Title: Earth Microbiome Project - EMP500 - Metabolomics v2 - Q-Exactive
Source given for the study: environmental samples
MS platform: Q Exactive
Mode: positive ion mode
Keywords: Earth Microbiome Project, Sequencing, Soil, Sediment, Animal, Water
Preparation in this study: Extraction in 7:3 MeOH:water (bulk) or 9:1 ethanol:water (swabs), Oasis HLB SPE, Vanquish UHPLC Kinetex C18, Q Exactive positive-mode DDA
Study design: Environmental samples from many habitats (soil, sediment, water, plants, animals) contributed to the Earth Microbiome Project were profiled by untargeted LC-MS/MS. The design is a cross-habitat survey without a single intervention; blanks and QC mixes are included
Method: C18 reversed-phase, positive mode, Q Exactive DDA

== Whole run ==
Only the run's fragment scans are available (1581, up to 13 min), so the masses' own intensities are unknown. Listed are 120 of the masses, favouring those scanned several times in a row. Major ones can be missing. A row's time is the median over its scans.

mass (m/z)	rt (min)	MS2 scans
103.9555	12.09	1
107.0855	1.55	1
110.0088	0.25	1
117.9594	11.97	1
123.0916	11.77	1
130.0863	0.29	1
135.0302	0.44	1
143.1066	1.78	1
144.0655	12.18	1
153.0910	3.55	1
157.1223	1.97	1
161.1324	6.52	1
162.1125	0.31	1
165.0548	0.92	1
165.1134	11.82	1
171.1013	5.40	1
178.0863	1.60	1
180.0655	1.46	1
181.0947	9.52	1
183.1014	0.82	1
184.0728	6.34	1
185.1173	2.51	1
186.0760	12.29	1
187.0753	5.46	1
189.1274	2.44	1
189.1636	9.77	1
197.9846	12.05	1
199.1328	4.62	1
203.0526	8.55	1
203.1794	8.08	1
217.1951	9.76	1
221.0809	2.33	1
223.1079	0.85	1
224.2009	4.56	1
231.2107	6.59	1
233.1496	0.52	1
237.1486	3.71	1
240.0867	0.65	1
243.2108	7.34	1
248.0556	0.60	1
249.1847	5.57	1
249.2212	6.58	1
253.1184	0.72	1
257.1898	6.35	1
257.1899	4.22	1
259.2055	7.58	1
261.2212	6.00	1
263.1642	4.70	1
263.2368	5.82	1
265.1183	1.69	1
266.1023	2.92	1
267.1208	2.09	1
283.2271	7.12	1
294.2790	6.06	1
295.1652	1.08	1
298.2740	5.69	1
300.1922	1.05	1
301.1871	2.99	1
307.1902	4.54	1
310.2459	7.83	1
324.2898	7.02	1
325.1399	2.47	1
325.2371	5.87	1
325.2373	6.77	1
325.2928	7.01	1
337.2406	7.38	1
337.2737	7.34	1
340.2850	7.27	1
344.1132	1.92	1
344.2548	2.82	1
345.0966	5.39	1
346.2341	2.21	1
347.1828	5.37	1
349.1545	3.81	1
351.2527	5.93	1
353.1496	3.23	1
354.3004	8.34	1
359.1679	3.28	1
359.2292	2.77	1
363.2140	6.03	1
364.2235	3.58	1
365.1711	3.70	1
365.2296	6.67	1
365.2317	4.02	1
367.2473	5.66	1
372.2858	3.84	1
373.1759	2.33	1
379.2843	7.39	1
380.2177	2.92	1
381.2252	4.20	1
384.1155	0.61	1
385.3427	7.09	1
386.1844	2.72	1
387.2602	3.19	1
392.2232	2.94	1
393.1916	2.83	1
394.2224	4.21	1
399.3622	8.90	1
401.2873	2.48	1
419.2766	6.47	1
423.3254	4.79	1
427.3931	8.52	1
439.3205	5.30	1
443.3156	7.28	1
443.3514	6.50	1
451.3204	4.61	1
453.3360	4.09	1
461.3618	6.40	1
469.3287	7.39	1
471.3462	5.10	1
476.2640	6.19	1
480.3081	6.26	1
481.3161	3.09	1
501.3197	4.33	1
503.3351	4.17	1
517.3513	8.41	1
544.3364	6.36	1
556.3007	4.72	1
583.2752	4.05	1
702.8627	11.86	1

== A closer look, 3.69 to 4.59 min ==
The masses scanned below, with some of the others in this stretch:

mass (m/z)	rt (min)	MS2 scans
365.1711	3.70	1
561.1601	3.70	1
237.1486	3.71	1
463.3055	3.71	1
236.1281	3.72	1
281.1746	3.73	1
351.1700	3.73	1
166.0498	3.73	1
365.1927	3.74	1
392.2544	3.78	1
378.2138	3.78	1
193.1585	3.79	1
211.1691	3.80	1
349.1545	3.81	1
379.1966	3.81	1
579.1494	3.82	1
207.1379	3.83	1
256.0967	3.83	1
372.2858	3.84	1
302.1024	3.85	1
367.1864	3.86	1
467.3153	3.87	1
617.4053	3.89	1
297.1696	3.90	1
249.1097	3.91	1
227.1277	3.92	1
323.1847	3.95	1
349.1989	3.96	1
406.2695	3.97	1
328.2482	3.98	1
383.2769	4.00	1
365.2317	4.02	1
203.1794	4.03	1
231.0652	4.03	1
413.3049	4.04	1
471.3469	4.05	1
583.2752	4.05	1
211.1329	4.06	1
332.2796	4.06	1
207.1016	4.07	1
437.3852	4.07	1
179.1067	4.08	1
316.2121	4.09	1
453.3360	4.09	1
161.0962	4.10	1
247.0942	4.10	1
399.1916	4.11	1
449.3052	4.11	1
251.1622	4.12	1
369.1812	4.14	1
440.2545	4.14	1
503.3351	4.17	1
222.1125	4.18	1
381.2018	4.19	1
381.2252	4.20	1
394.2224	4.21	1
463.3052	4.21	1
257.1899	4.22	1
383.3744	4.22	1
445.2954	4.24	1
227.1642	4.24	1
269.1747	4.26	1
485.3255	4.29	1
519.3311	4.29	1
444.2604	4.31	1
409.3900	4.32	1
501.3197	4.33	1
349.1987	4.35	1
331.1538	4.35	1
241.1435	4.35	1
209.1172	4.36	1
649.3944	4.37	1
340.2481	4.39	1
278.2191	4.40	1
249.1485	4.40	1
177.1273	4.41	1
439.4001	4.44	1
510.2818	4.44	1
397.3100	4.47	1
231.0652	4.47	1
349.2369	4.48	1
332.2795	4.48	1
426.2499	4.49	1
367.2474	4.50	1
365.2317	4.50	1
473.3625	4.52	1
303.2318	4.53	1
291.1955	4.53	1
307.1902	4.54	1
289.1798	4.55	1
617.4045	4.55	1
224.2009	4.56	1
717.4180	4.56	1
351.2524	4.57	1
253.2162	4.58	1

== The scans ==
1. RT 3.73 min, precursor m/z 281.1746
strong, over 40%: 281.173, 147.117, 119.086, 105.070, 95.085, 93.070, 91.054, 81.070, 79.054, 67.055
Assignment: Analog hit: Sterebin A | CC(=O)C=CC1C(C)(O)C(O)C(O)C2C(C)(C)CCCC21C | [M+H]+ | delta -30.0470 | -C2H6. So [M+H]+ of C16H24O4. The scaffold is a hypothesis.
Fragment ions: m/z 67.055 C5H7+; m/z 79.054 C6H7+; m/z 81.070 C6H9+; m/z 91.054 C7H7+; m/z 93.070 C7H9+; m/z 95.085 C7H11+; m/z 105.070 C8H9+; m/z 119.086 C9H11+; m/z 281.173 C16H25O4+ (precursor)

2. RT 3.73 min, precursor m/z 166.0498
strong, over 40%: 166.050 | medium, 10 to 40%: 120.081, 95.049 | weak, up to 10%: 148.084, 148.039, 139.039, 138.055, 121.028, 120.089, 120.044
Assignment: C8H8NO3+; most likely C8H7NO3 as [M+H]+. No structure assigned.
Fragment ions: m/z 95.049 C6H7O+ loss of C2HNO2; m/z 120.044 C7H6NO+ loss of CH2O2; m/z 121.028 C7H5O2+ loss of CH3NO; m/z 138.055 C7H8NO2+ loss of CO; m/z 139.039 C7H7O3+ loss of HCN; m/z 148.039 C8H6NO2+ loss of H2O; m/z 166.050 C8H8NO3+ (precursor)

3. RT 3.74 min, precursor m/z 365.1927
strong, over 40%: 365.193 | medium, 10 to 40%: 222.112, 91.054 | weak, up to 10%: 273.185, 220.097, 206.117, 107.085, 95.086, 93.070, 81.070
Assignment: C18H30NaO6+; most likely C18H30O6 as [M+Na]+. No structure assigned.
Fragment ions: m/z 81.070 C6H9+; m/z 91.054 C7H7+; m/z 93.070 C7H9+; m/z 95.086 C7H11+; m/z 107.085 C8H11+; m/z 273.185 C18H25O2+; m/z 365.193 C18H30NaO6+ (precursor)

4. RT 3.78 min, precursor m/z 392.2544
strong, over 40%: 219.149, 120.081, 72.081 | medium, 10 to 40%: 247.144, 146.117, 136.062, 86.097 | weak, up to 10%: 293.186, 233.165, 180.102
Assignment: C21H34N3O4+; most likely C21H33N3O4 as [M+H]+. No structure assigned. Class: Polypeptides.
Fragment ions: m/z 72.081 C4H10N+; m/z 86.097 C5H12N+; m/z 120.081 C8H10N+; m/z 146.117 C7H16NO2+; m/z 180.102 C10H14NO2+; m/z 219.149 C13H19N2O+; m/z 233.165 C14H21N2O+; m/z 247.144 C14H19N2O2+; m/z 293.186 C16H25N2O3+ loss of C5H9NO

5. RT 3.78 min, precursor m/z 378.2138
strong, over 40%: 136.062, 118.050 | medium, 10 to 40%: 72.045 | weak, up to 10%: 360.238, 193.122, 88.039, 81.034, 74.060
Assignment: Fragments with one fitting formula: 136.062 C5H6N5+, 118.050 C4H8NO3+, 88.039 C3H6NO2+, 72.045 C3H6NO+. Commonly read as 136.062 (protonated adenine), though other structures fit. Candidate ion formulas, none certain: C18H28N5O4+, score 0.28.

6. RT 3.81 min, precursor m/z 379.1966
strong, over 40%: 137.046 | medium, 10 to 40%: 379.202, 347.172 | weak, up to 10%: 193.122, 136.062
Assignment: Precursor loses CH4O to 347.172. Fragments with one fitting formula: 137.046 C5H5N4O+.

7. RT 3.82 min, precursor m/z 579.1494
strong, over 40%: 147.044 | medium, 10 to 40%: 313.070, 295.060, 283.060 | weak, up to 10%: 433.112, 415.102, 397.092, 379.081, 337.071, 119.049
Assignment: C30H27O12+; most likely C30H26O12 as [M+H]+. No structure assigned.
Chance of each structure for C30H26O12 [M+H]+: 0.32 Vitexin 2''-O-p-coumarate, O=C(C=Cc1ccc(O)cc1)OC1C(c2c(O)cc(O)c3c(=O)cc(-c4ccc(O)cc4)oc23)OC(CO)C(O)C1O; 0.14 O=C(C=Cc1ccc(O)cc1)OCC1OC(c2c(O)cc(O)c3c(=O)cc(-c4ccc(O)cc4)oc23)C(O)C(O)C1O (in silico); 0.54 something else
Fragment ions: m/z 119.049 C8H7O+; m/z 147.044 C9H7O2+; m/z 283.060 C16H11O5+; m/z 295.060 C17H11O5+; m/z 313.070 C17H13O6+; m/z 337.071 C19H13O6+; m/z 379.081 C21H15O7+; m/z 397.092 C21H17O8+; m/z 415.102 C21H19O9+; m/z 433.112 C21H21O10+

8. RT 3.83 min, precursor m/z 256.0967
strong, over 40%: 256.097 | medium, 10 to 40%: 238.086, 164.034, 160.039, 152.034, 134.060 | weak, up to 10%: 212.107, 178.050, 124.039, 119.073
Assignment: The ion is C15H14NO3+.
Fragment ions: m/z 119.073 C8H9N+•; m/z 124.039 C6H6NO2+; m/z 134.060 C8H8NO+; m/z 152.034 C7H6NO3+; m/z 160.039 C9H6NO2+ loss of C6H8O; m/z 164.034 C8H6NO3+ loss of C7H8; m/z 178.050 C9H8NO3+ loss of C6H6; m/z 212.107 C14H14NO+ loss of CO2; m/z 238.086 C15H12NO2+ loss of H2O; m/z 256.097 C15H14NO3+ (precursor)

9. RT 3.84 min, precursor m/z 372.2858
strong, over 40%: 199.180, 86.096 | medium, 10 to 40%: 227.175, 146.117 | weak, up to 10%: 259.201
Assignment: C19H38N3O4+; most likely C19H37N3O4 as [M+H]+. No structure assigned.
Fragment ions: m/z 86.096 C5H12N+; m/z 146.117 C7H16NO2+; m/z 199.180 C11H23N2O+; m/z 227.175 C12H23N2O2+; m/z 259.201 C13H27N2O3+

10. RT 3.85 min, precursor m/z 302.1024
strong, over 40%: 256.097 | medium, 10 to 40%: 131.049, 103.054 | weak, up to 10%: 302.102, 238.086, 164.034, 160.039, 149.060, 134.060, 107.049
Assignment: C16H16NO5+; most likely C16H15NO5 as [M+H]+. No structure assigned.
Fragment ions: m/z 103.054 C8H7+; m/z 107.049 C7H7O+; m/z 131.049 C9H7O+; m/z 134.060 C8H8NO+; m/z 149.060 C9H9O2+; m/z 160.039 C9H6NO2+; m/z 164.034 C8H6NO3+; m/z 238.086 C15H12NO2+ loss of CH2O2 + H2O; m/z 256.097 C15H14NO3+ loss of CH2O2; m/z 302.102 C16H16NO5+ (precursor)

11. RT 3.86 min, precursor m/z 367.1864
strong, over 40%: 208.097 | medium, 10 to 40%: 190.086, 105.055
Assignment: Candidate ion formulas, none certain: C18H27N2O6+, score 0.74. If right, neutral C18H26N2O6, [M+H]+. If C18H27N2O6+: peaks explained: 208.097 C11H14NO3+, 190.086 C11H12NO2+, 105.055 C4H9O3+.

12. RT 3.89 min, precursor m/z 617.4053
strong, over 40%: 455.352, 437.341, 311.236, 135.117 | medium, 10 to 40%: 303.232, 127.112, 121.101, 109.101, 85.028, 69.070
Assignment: The ion is C36H57O8+.
Fragment ions: m/z 69.070 C5H9+; m/z 85.028 C4H5O2+; m/z 109.101 C8H13+; m/z 127.112 C8H15O+; m/z 303.232 C20H31O2+; m/z 311.236 C22H31O+; m/z 437.341 C30H45O2+; m/z 455.352 C30H47O3+

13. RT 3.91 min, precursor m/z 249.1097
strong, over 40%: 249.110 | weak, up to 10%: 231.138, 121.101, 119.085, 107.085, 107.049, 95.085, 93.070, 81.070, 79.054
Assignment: C12H18NaO4+; most likely C12H18O4 as [M+Na]+. No structure assigned.
Fragment ions: m/z 79.054 C6H7+; m/z 81.070 C6H9+; m/z 93.070 C7H9+; m/z 95.085 C7H11+; m/z 107.049 C7H7O+; m/z 107.085 C8H11+; m/z 119.085 C9H11+; m/z 249.110 C12H18NaO4+ (precursor)

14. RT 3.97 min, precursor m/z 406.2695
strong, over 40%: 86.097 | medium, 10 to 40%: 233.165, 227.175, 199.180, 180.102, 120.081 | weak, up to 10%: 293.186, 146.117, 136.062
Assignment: C22H36N3O4+; most likely C22H35N3O4 as [M+H]+. No structure assigned. Class: Polypeptides.
Chance of each structure for C22H35N3O4 [M+H]+: 0.19 COC(=O)C(Cc1ccccc1)NC(=O)C(CC(C)C)NC(=O)C(N)CC(C)C (in silico); 0.81 something else
Fragment ions: m/z 86.097 C5H12N+; m/z 120.081 C8H10N+; m/z 146.117 C7H16NO2+; m/z 180.102 C10H14NO2+; m/z 199.180 C11H23N2O+; m/z 227.175 C12H23N2O2+; m/z 233.165 C14H21N2O+; m/z 293.186 C16H25N2O3+

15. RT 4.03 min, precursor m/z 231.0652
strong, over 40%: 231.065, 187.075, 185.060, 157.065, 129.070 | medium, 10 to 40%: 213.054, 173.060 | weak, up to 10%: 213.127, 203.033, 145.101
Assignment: The ion is C13H11O4+.
Chance of each structure: 0.29 O=C1OCC2C1Cc1cc3c(cc1C2O)OCO3 as [M+H-H2O]+; 0.05 O=C1OCC2Cc3cc4c(cc3C=C12)OCO4 as [M+H]+ (in silico); 0.66 something else
Fragment ions: m/z 129.070 C10H9+; m/z 157.065 C11H9O+ loss of C2H2O3; m/z 173.060 C11H9O2+ loss of C2H2O2; m/z 185.060 C12H9O2+ loss of CH2O2; m/z 187.075 C12H11O2+ loss of CO2; m/z 203.033 C11H7O4+ loss of C2H4; m/z 213.054 C13H9O3+ loss of H2O; m/z 231.065 C13H11O4+ (precursor)

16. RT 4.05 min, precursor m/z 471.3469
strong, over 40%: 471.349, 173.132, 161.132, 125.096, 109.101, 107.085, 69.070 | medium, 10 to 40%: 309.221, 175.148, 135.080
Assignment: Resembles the [M+H]+ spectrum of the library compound (CC(C(O)C=CC(C)(C)O)C1CCC2(C)C3C(=O)C=C4C(CCC(O)C4(C)C)C3(C)CCC12C, m/z 473.3625); the precursor differs by -H2. Ion C30H47O4+, neutral C30H46O4. The link is tentative.
Fragment ions: m/z 69.070 C5H9+; m/z 107.085 C8H11+; m/z 109.101 C8H13+; m/z 125.096 C8H13O+; m/z 135.080 C9H11O+; m/z 161.132 C12H17+; m/z 173.132 C13H17+; m/z 175.148 C13H19+; m/z 309.221 C22H29O+; m/z 471.349 C30H47O4+ (precursor)

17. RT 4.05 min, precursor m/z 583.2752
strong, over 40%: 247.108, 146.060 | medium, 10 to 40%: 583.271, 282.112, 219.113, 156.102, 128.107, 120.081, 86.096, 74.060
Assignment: Fragments with one fitting formula: 156.102 C8H14NO2+, 128.107 C7H14NO+, 120.081 C8H10N+, 86.096 C5H12N+, 74.060 C3H8NO+.

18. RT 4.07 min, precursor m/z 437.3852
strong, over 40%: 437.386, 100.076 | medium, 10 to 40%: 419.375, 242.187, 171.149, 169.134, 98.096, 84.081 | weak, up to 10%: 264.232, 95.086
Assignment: Ion formula probably C25H49N4O2+.
Fragment ions: m/z 84.081 C5H10N+; m/z 95.086 C7H11+; m/z 98.096 C6H12N+; m/z 100.076 C5H10NO+; m/z 169.134 C9H17N2O+; m/z 171.149 C9H19N2O+; m/z 242.187 C12H24N3O2+; m/z 264.232 C17H30NO+; m/z 419.375 C25H47N4O+ loss of H2O; m/z 437.386 C25H49N4O2+ (precursor)

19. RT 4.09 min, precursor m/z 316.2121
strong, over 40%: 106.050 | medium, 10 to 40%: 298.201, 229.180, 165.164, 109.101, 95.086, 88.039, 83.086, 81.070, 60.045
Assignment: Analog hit: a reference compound | CCCCCCCCCCCC(=O)NC(CO)C(=O)O | [M+H]+ | delta +27.9949 | +CO. Likely C16H29NO5, observed as [M+H]+. Treat the relationship as a lead only.
Fragment ions: m/z 60.045 C2H6NO+; m/z 81.070 C6H9+; m/z 83.086 C6H11+; m/z 88.039 C3H6NO2+; m/z 95.086 C7H11+; m/z 106.050 C3H8NO3+; m/z 109.101 C8H13+; m/z 298.201 C16H28NO4+ loss of H2O

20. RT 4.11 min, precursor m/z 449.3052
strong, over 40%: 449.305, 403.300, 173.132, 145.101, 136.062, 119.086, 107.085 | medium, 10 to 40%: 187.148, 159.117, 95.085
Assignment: The ion is C30H41O3+.
Fragment ions: m/z 95.085 C7H11+; m/z 107.085 C8H11+; m/z 119.086 C9H11+; m/z 145.101 C11H13+; m/z 159.117 C12H15+; m/z 173.132 C13H17+; m/z 187.148 C14H19+; m/z 403.300 C29H39O+ loss of CH2O2; m/z 449.305 C30H41O3+ (precursor)

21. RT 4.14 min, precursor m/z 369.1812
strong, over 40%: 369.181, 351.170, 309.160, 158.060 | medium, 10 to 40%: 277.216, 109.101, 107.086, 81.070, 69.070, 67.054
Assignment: C21H25N2O4+; most likely C21H24N2O4 as [M+H]+. No structure assigned.
Chance of each structure for C21H24N2O4 [M+H]+: 0.40 CCC1CC2CC3(C(=O)OC)C4=Nc5ccccc5C4(O)CCN(C2=O)C13; 0.03 CCC1CC2CC3(C(=O)OC)C1N(CCC31Nc3ccccc3C1=O)C2=O (in silico); 0.57 something else
Fragment ions: m/z 67.054 C5H7+; m/z 69.070 C5H9+; m/z 81.070 C6H9+; m/z 107.086 C8H11+; m/z 109.101 C8H13+; m/z 158.060 C10H8NO+; m/z 309.160 C19H21N2O2+ loss of C2H4O2; m/z 351.170 C21H23N2O3+ loss of H2O; m/z 369.181 C21H25N2O4+ (precursor)

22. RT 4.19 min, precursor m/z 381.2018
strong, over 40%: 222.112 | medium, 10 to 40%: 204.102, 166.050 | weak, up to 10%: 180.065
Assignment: Candidate ion formulas, none certain: C19H29N2O6+, score 0.89. If right, neutral C19H28N2O6, [M+H]+. If C19H29N2O6+: assigned ions: 222.112 C12H16NO3+, 204.102 C12H14NO2+, 180.065 C9H10NO3+, 166.050 C8H8NO3+.

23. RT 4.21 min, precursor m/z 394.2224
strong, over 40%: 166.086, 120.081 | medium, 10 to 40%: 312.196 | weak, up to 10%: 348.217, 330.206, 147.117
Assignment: C21H32NO6+; most likely C21H31NO6 as [M+H]+. No structure assigned. Class: Carboxylic acids and derivatives.
Fragment ions: m/z 120.081 C8H10N+; m/z 166.086 C9H12NO2+; m/z 312.196 C20H26NO2+; m/z 330.206 C20H28NO3+ loss of CH2O2 + H2O; m/z 348.217 C20H30NO4+ loss of CH2O2

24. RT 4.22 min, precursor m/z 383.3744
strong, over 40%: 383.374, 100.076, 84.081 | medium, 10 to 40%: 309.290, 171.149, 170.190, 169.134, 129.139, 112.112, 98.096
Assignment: Ion formula probably C22H47N4O+.
Chance of each structure for C22H46N4O [M+H]+: 0.39 Pithecolobine, CCCCCCCCCC1CC(O)=NCCCNCCCCNCCCN1; 0.61 something else
Fragment ions: m/z 84.081 C5H10N+; m/z 98.096 C6H12N+; m/z 100.076 C5H10NO+; m/z 112.112 C7H14N+; m/z 129.139 C7H17N2+; m/z 169.134 C9H17N2O+; m/z 170.190 C11H24N+; m/z 171.149 C9H19N2O+; m/z 309.290 C19H37N2O+ loss of C3H10N2; m/z 383.374 C22H47N4O+ (precursor)

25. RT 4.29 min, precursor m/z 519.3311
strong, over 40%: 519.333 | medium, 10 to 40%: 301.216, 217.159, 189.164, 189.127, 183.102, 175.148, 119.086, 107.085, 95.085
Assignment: C30H47O7+; most likely C30H46O7 as [M+H]+. No structure assigned. Class: Prenol lipids.
Fragment ions: m/z 95.085 C7H11+; m/z 107.085 C8H11+; m/z 119.086 C9H11+; m/z 175.148 C13H19+; m/z 183.102 C10H15O3+; m/z 189.127 C13H17O+; m/z 189.164 C14H21+; m/z 217.159 C15H21O+; m/z 301.216 C20H29O2+; m/z 519.333 C30H47O7+ (precursor)

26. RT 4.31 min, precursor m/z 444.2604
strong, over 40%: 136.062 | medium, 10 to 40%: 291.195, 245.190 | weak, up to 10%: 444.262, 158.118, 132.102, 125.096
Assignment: Candidate ion formulas, none certain: C23H34N5O4+, score 0.69. If right, neutral C23H33N5O4, [M+H]+. If C23H34N5O4+: fragments: 291.195 C18H27O3+, 245.190 C17H25O+, 158.118 C8H16NO2+, 136.062 C5H6N5+, 132.102 C6H14NO2+, 125.096 C8H13O+.

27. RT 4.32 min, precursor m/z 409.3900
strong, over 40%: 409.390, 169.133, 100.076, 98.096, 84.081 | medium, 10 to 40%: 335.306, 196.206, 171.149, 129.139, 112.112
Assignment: C24H49N4O+; most likely C24H48N4O as [M+H]+. No structure assigned.
Chance of each structure for C24H48N4O [M+H]+: 0.12 CCC=CCCCCCCCC1CC(=O)NCCCNCCCCNCCCN1 (in silico); 0.88 something else
Fragment ions: m/z 84.081 C5H10N+; m/z 98.096 C6H12N+; m/z 100.076 C5H10NO+; m/z 112.112 C7H14N+; m/z 129.139 C7H17N2+; m/z 169.133 C9H17N2O+; m/z 171.149 C9H19N2O+; m/z 196.206 C13H26N+; m/z 335.306 C21H39N2O+ loss of C3H10N2; m/z 409.390 C24H49N4O+ (precursor)

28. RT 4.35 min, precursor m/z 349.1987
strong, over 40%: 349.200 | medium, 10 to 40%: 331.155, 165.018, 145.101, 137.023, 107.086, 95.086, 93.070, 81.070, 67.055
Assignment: The ion is C18H30NaO5+. This ion alone may not settle the call.
Fragment ions: m/z 67.055 C5H7+; m/z 81.070 C6H9+; m/z 93.070 C7H9+; m/z 95.086 C7H11+; m/z 107.086 C8H11+; m/z 137.023 C7H5O3+; m/z 145.101 C11H13+; m/z 349.200 C18H30NaO5+ (precursor)

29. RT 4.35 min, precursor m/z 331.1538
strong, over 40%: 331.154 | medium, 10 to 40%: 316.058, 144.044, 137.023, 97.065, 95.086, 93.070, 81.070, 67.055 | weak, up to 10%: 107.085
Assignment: Ion formula probably C19H23O5+.
Fragment ions: m/z 67.055 C5H7+; m/z 81.070 C6H9+; m/z 93.070 C7H9+; m/z 95.086 C7H11+; m/z 97.065 C6H9O+; m/z 107.085 C8H11+; m/z 137.023 C7H5O3+; m/z 331.154 C19H23O5+ (precursor)

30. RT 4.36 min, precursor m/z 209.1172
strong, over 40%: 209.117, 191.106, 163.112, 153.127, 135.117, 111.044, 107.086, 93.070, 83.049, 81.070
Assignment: Level 3: related to the [M+H-H2O]+ ion of Dihydrojasmonic Acid, CCCCCC1C(=O)CCC1CC(=O)O, with +O -H2 (+13.9793 Da). Ion formula C12H17O3+. The link is tentative.
Fragment ions: m/z 81.070 C6H9+; m/z 83.049 C5H7O+; m/z 93.070 C7H9+; m/z 107.086 C8H11+; m/z 111.044 C6H7O2+ loss of C6H10O; m/z 153.127 C10H17O+ loss of C2O2; m/z 163.112 C11H15O+ loss of CH2O2; m/z 191.106 C12H15O2+ loss of H2O; m/z 209.117 C12H17O3+ (precursor)

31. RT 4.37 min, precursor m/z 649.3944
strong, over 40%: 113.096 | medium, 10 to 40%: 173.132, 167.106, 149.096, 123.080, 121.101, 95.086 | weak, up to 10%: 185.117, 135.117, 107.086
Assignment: The ion is C36H57O10+.
Fragment ions: m/z 95.086 C7H11+; m/z 107.086 C8H11+; m/z 113.096 C7H13O+; m/z 123.080 C8H11O+; m/z 149.096 C10H13O+; m/z 167.106 C10H15O2+; m/z 173.132 C13H17+; m/z 185.117 C10H17O3+

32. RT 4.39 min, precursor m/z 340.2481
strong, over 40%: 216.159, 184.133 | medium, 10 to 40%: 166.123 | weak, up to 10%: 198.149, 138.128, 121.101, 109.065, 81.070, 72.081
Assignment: The ion is C19H34NO4+.
Fragment ions: m/z 72.081 C4H10N+; m/z 81.070 C6H9+; m/z 109.065 C7H9O+; m/z 138.128 C9H16N+; m/z 166.123 C10H16NO+; m/z 184.133 C10H18NO2+; m/z 198.149 C11H20NO2+; m/z 216.159 C11H22NO3+

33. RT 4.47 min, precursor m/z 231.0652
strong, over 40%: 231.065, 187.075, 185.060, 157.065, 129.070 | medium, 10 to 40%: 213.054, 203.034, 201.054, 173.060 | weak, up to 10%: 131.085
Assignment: The ion is C13H11O4+.
Chance of each structure: 0.29 O=C1OCC2C1Cc1cc3c(cc1C2O)OCO3 as [M+H-H2O]+; 0.05 O=C1OCC2Cc3cc4c(cc3C=C12)OCO4 as [M+H]+ (in silico); 0.66 something else
Fragment ions: m/z 129.070 C10H9+; m/z 131.085 C10H11+ loss of C3O4; m/z 157.065 C11H9O+ loss of C2H2O3; m/z 173.060 C11H9O2+ loss of C2H2O2; m/z 185.060 C12H9O2+ loss of CH2O2; m/z 187.075 C12H11O2+ loss of CO2; m/z 201.054 C12H9O3+ loss of CH2O; m/z 203.034 C11H7O4+ loss of C2H4; m/z 213.054 C13H9O3+ loss of H2O; m/z 231.065 C13H11O4+ (precursor)

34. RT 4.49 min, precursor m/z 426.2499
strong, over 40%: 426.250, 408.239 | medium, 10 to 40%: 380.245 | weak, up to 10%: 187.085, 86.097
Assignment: The ion is C23H32N5O3+.
Fragment ions: m/z 86.097 C5H12N+; m/z 380.245 C22H30N5O+ loss of CH2O2; m/z 408.239 C23H30N5O2+ loss of H2O; m/z 426.250 C23H32N5O3+ (precursor)

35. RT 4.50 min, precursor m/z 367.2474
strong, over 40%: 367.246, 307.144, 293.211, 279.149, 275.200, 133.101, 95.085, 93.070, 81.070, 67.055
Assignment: The ion is C21H35O5+.
Fragment ions: m/z 67.055 C5H7+; m/z 81.070 C6H9+; m/z 93.070 C7H9+; m/z 95.085 C7H11+; m/z 275.200 C18H27O2+ loss of C3H8O3; m/z 293.211 C18H29O3+ loss of C3H6O2; m/z 367.246 C21H35O5+ (precursor)

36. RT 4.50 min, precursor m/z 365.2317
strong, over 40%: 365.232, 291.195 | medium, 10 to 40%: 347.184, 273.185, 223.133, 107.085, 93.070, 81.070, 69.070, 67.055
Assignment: The ion is C21H33O5+.
Fragment ions: m/z 67.055 C5H7+; m/z 69.070 C5H9+; m/z 81.070 C6H9+; m/z 93.070 C7H9+; m/z 107.085 C8H11+; m/z 223.133 C13H19O3+; m/z 273.185 C18H25O2+ loss of C3H8O3; m/z 291.195 C18H27O3+ loss of C3H6O2; m/z 365.232 C21H33O5+ (precursor)

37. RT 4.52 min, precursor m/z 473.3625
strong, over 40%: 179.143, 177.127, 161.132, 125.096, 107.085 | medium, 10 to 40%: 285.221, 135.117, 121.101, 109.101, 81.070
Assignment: C30H49O4+; most likely C30H48O4 as [M+H]+. No structure assigned.
Fragment ions: m/z 81.070 C6H9+; m/z 107.085 C8H11+; m/z 109.101 C8H13+; m/z 125.096 C8H13O+; m/z 161.132 C12H17+; m/z 177.127 C12H17O+; m/z 179.143 C12H19O+; m/z 285.221 C20H29O+

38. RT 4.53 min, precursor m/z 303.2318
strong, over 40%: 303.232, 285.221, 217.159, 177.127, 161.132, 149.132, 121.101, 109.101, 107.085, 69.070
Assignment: The ion is C20H31O2+.
Fragment ions: m/z 69.070 C5H9+; m/z 107.085 C8H11+; m/z 109.101 C8H13+; m/z 149.132 C11H17+; m/z 161.132 C12H17+; m/z 177.127 C12H17O+; m/z 217.159 C15H21O+ loss of C5H10O; m/z 285.221 C20H29O+ loss of H2O; m/z 303.232 C20H31O2+ (precursor)

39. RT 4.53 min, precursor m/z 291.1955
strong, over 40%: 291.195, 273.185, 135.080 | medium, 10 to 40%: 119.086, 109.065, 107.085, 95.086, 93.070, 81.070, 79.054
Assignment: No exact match. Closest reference: FA 18:2;O3 ([M+H-2H2O]+ 293.2111), shifted by -2.0157 (-H2). That gives C18H27O3+. The link is tentative.
Fragment ions: m/z 79.054 C6H7+; m/z 81.070 C6H9+; m/z 93.070 C7H9+; m/z 95.086 C7H11+; m/z 107.085 C8H11+; m/z 109.065 C7H9O+; m/z 119.086 C9H11+; m/z 135.080 C9H11O+; m/z 273.185 C18H25O2+ loss of H2O; m/z 291.195 C18H27O3+ (precursor)

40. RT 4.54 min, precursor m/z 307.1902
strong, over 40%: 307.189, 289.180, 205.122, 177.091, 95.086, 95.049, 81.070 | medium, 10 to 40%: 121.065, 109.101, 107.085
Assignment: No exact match. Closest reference: FA 18:3;O2 ([M+H-H2O]+ 293.2111), shifted by +13.9793 (+O -H2). Ion formula C18H27O4+. Most simply CH2 oxidized to a carbonyl, position undetermined. The formula is firmer than the structure.
Fragment ions: m/z 81.070 C6H9+; m/z 95.049 C6H7O+; m/z 95.086 C7H11+; m/z 107.085 C8H11+; m/z 109.101 C8H13+; m/z 121.065 C8H9O+; m/z 177.091 C11H13O2+; m/z 289.180 C18H25O3+ loss of H2O; m/z 307.189 C18H27O4+ (precursor)

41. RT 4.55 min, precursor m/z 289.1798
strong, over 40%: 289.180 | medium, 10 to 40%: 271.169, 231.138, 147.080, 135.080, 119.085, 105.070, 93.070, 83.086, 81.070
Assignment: The ion is C18H25O3+.
Fragment ions: m/z 81.070 C6H9+; m/z 83.086 C6H11+; m/z 93.070 C7H9+; m/z 105.070 C8H9+; m/z 119.085 C9H11+; m/z 135.080 C9H11O+; m/z 147.080 C10H11O+; m/z 231.138 C15H19O2+ loss of C3H6O; m/z 271.169 C18H23O2+ loss of H2O; m/z 289.180 C18H25O3+ (precursor)

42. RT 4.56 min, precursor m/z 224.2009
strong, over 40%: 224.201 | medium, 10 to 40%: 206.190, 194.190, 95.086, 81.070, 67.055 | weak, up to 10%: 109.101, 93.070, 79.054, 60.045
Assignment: The ion is C14H26NO+.
Fragment ions: m/z 60.045 C2H6NO+; m/z 67.055 C5H7+; m/z 79.054 C6H7+; m/z 81.070 C6H9+; m/z 93.070 C7H9+; m/z 95.086 C7H11+; m/z 109.101 C8H13+; m/z 194.190 C13H24N+ loss of CH2O; m/z 206.190 C14H24N+ loss of H2O; m/z 224.201 C14H26NO+ (precursor)

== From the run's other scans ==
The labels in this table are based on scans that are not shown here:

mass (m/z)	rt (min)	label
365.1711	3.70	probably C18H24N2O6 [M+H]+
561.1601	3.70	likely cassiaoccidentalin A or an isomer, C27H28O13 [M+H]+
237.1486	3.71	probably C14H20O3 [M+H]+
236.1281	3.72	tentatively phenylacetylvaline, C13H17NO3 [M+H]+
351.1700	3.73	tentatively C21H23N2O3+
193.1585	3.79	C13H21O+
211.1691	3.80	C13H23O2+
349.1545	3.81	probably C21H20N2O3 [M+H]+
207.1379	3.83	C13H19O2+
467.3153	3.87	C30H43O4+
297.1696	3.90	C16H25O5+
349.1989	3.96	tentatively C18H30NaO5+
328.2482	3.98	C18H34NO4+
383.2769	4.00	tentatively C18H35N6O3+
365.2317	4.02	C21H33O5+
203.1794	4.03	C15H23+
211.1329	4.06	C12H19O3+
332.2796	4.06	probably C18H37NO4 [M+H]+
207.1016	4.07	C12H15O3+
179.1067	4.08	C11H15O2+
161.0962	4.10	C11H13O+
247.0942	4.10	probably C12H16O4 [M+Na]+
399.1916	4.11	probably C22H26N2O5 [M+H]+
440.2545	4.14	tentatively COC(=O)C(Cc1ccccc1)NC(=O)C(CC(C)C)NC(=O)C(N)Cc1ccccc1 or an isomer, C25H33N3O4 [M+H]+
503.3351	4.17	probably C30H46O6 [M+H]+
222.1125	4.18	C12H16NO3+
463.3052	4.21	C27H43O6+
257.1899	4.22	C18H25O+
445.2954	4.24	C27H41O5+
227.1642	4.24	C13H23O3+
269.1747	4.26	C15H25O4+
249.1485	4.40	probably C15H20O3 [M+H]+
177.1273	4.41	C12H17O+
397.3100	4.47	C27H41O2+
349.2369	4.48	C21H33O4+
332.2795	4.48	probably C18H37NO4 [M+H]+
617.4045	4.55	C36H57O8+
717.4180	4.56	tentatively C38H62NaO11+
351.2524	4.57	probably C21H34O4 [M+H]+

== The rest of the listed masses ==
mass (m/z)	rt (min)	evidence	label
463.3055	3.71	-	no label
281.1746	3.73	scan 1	probably C16H24O4 [M+H]+
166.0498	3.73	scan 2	probably C8H7NO3 [M+H]+
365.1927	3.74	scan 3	probably C18H30O6 [M+Na]+
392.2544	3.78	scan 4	probably C21H33N3O4 [M+H]+
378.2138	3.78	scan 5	no label
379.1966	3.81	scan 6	no label
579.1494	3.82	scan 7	probably C30H26O12 [M+H]+
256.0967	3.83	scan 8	C15H14NO3+
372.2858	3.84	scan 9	probably C19H37N3O4 [M+H]+
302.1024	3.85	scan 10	probably C16H15NO5 [M+H]+
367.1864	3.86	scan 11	no label
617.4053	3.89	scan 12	C36H57O8+
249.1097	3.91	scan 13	probably C12H18O4 [M+Na]+
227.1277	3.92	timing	probably [M+H]+ of the molecule that gives 249.1097 (C12H18O4)
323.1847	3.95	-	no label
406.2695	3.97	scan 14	probably C22H35N3O4 [M+H]+
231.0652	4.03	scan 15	C13H11O4+
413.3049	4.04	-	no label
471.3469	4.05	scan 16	probably C30H46O4 [M+H]+
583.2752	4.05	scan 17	no label
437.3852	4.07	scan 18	tentatively C25H49N4O2+
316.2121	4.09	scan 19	probably C16H29NO5 [M+H]+
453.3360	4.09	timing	probably [M+H-H2O]+ of the molecule that gives 471.3469 (C30H46O4)
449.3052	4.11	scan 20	C30H41O3+
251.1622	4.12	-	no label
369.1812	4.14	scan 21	probably C21H24N2O4 [M+H]+
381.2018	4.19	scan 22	no label
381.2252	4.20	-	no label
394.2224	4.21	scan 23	probably C21H31NO6 [M+H]+
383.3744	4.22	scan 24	tentatively C22H47N4O+
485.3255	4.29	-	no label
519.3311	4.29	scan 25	probably C30H46O7 [M+H]+
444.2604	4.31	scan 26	no label
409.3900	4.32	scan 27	probably C24H48N4O [M+H]+
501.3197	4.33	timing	probably [M+H-H2O]+ of the molecule that gives 519.3311 (C30H46O7)
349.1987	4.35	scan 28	probably C18H30NaO5+
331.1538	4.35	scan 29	tentatively C19H23O5+
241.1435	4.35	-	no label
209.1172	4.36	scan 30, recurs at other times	C12H17O3+ (perhaps background, or a peak's tail)
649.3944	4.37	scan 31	C36H57O10+
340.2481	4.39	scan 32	C19H34NO4+
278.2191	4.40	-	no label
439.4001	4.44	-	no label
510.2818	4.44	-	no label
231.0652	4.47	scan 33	C13H11O4+
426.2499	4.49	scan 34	C23H32N5O3+
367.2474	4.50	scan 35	C21H35O5+
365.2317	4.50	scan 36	C21H33O5+
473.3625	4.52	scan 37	probably C30H48O4 [M+H]+
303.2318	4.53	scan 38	C20H31O2+
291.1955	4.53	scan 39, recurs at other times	C18H27O3+ (perhaps background, or a peak's tail)
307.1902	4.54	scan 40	C18H27O4+
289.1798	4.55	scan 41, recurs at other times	C18H25O3+ (perhaps background, or a peak's tail)
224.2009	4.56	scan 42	C14H26NO+
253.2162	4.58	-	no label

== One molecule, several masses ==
- At 3.91 min, 2 masses probably come from one molecule, C12H18O4: 249.1097 [M+Na]+ and 227.1277 [M+H]+.
- At 4.05 min, 2 masses probably come from one molecule, C30H46O4: 471.3469 [M+H]+ and 453.3360 [M+H-H2O]+.
- At 4.29 min, 2 masses probably come from one molecule, C30H46O7: 519.3311 [M+H]+ and 501.3197 [M+H-H2O]+.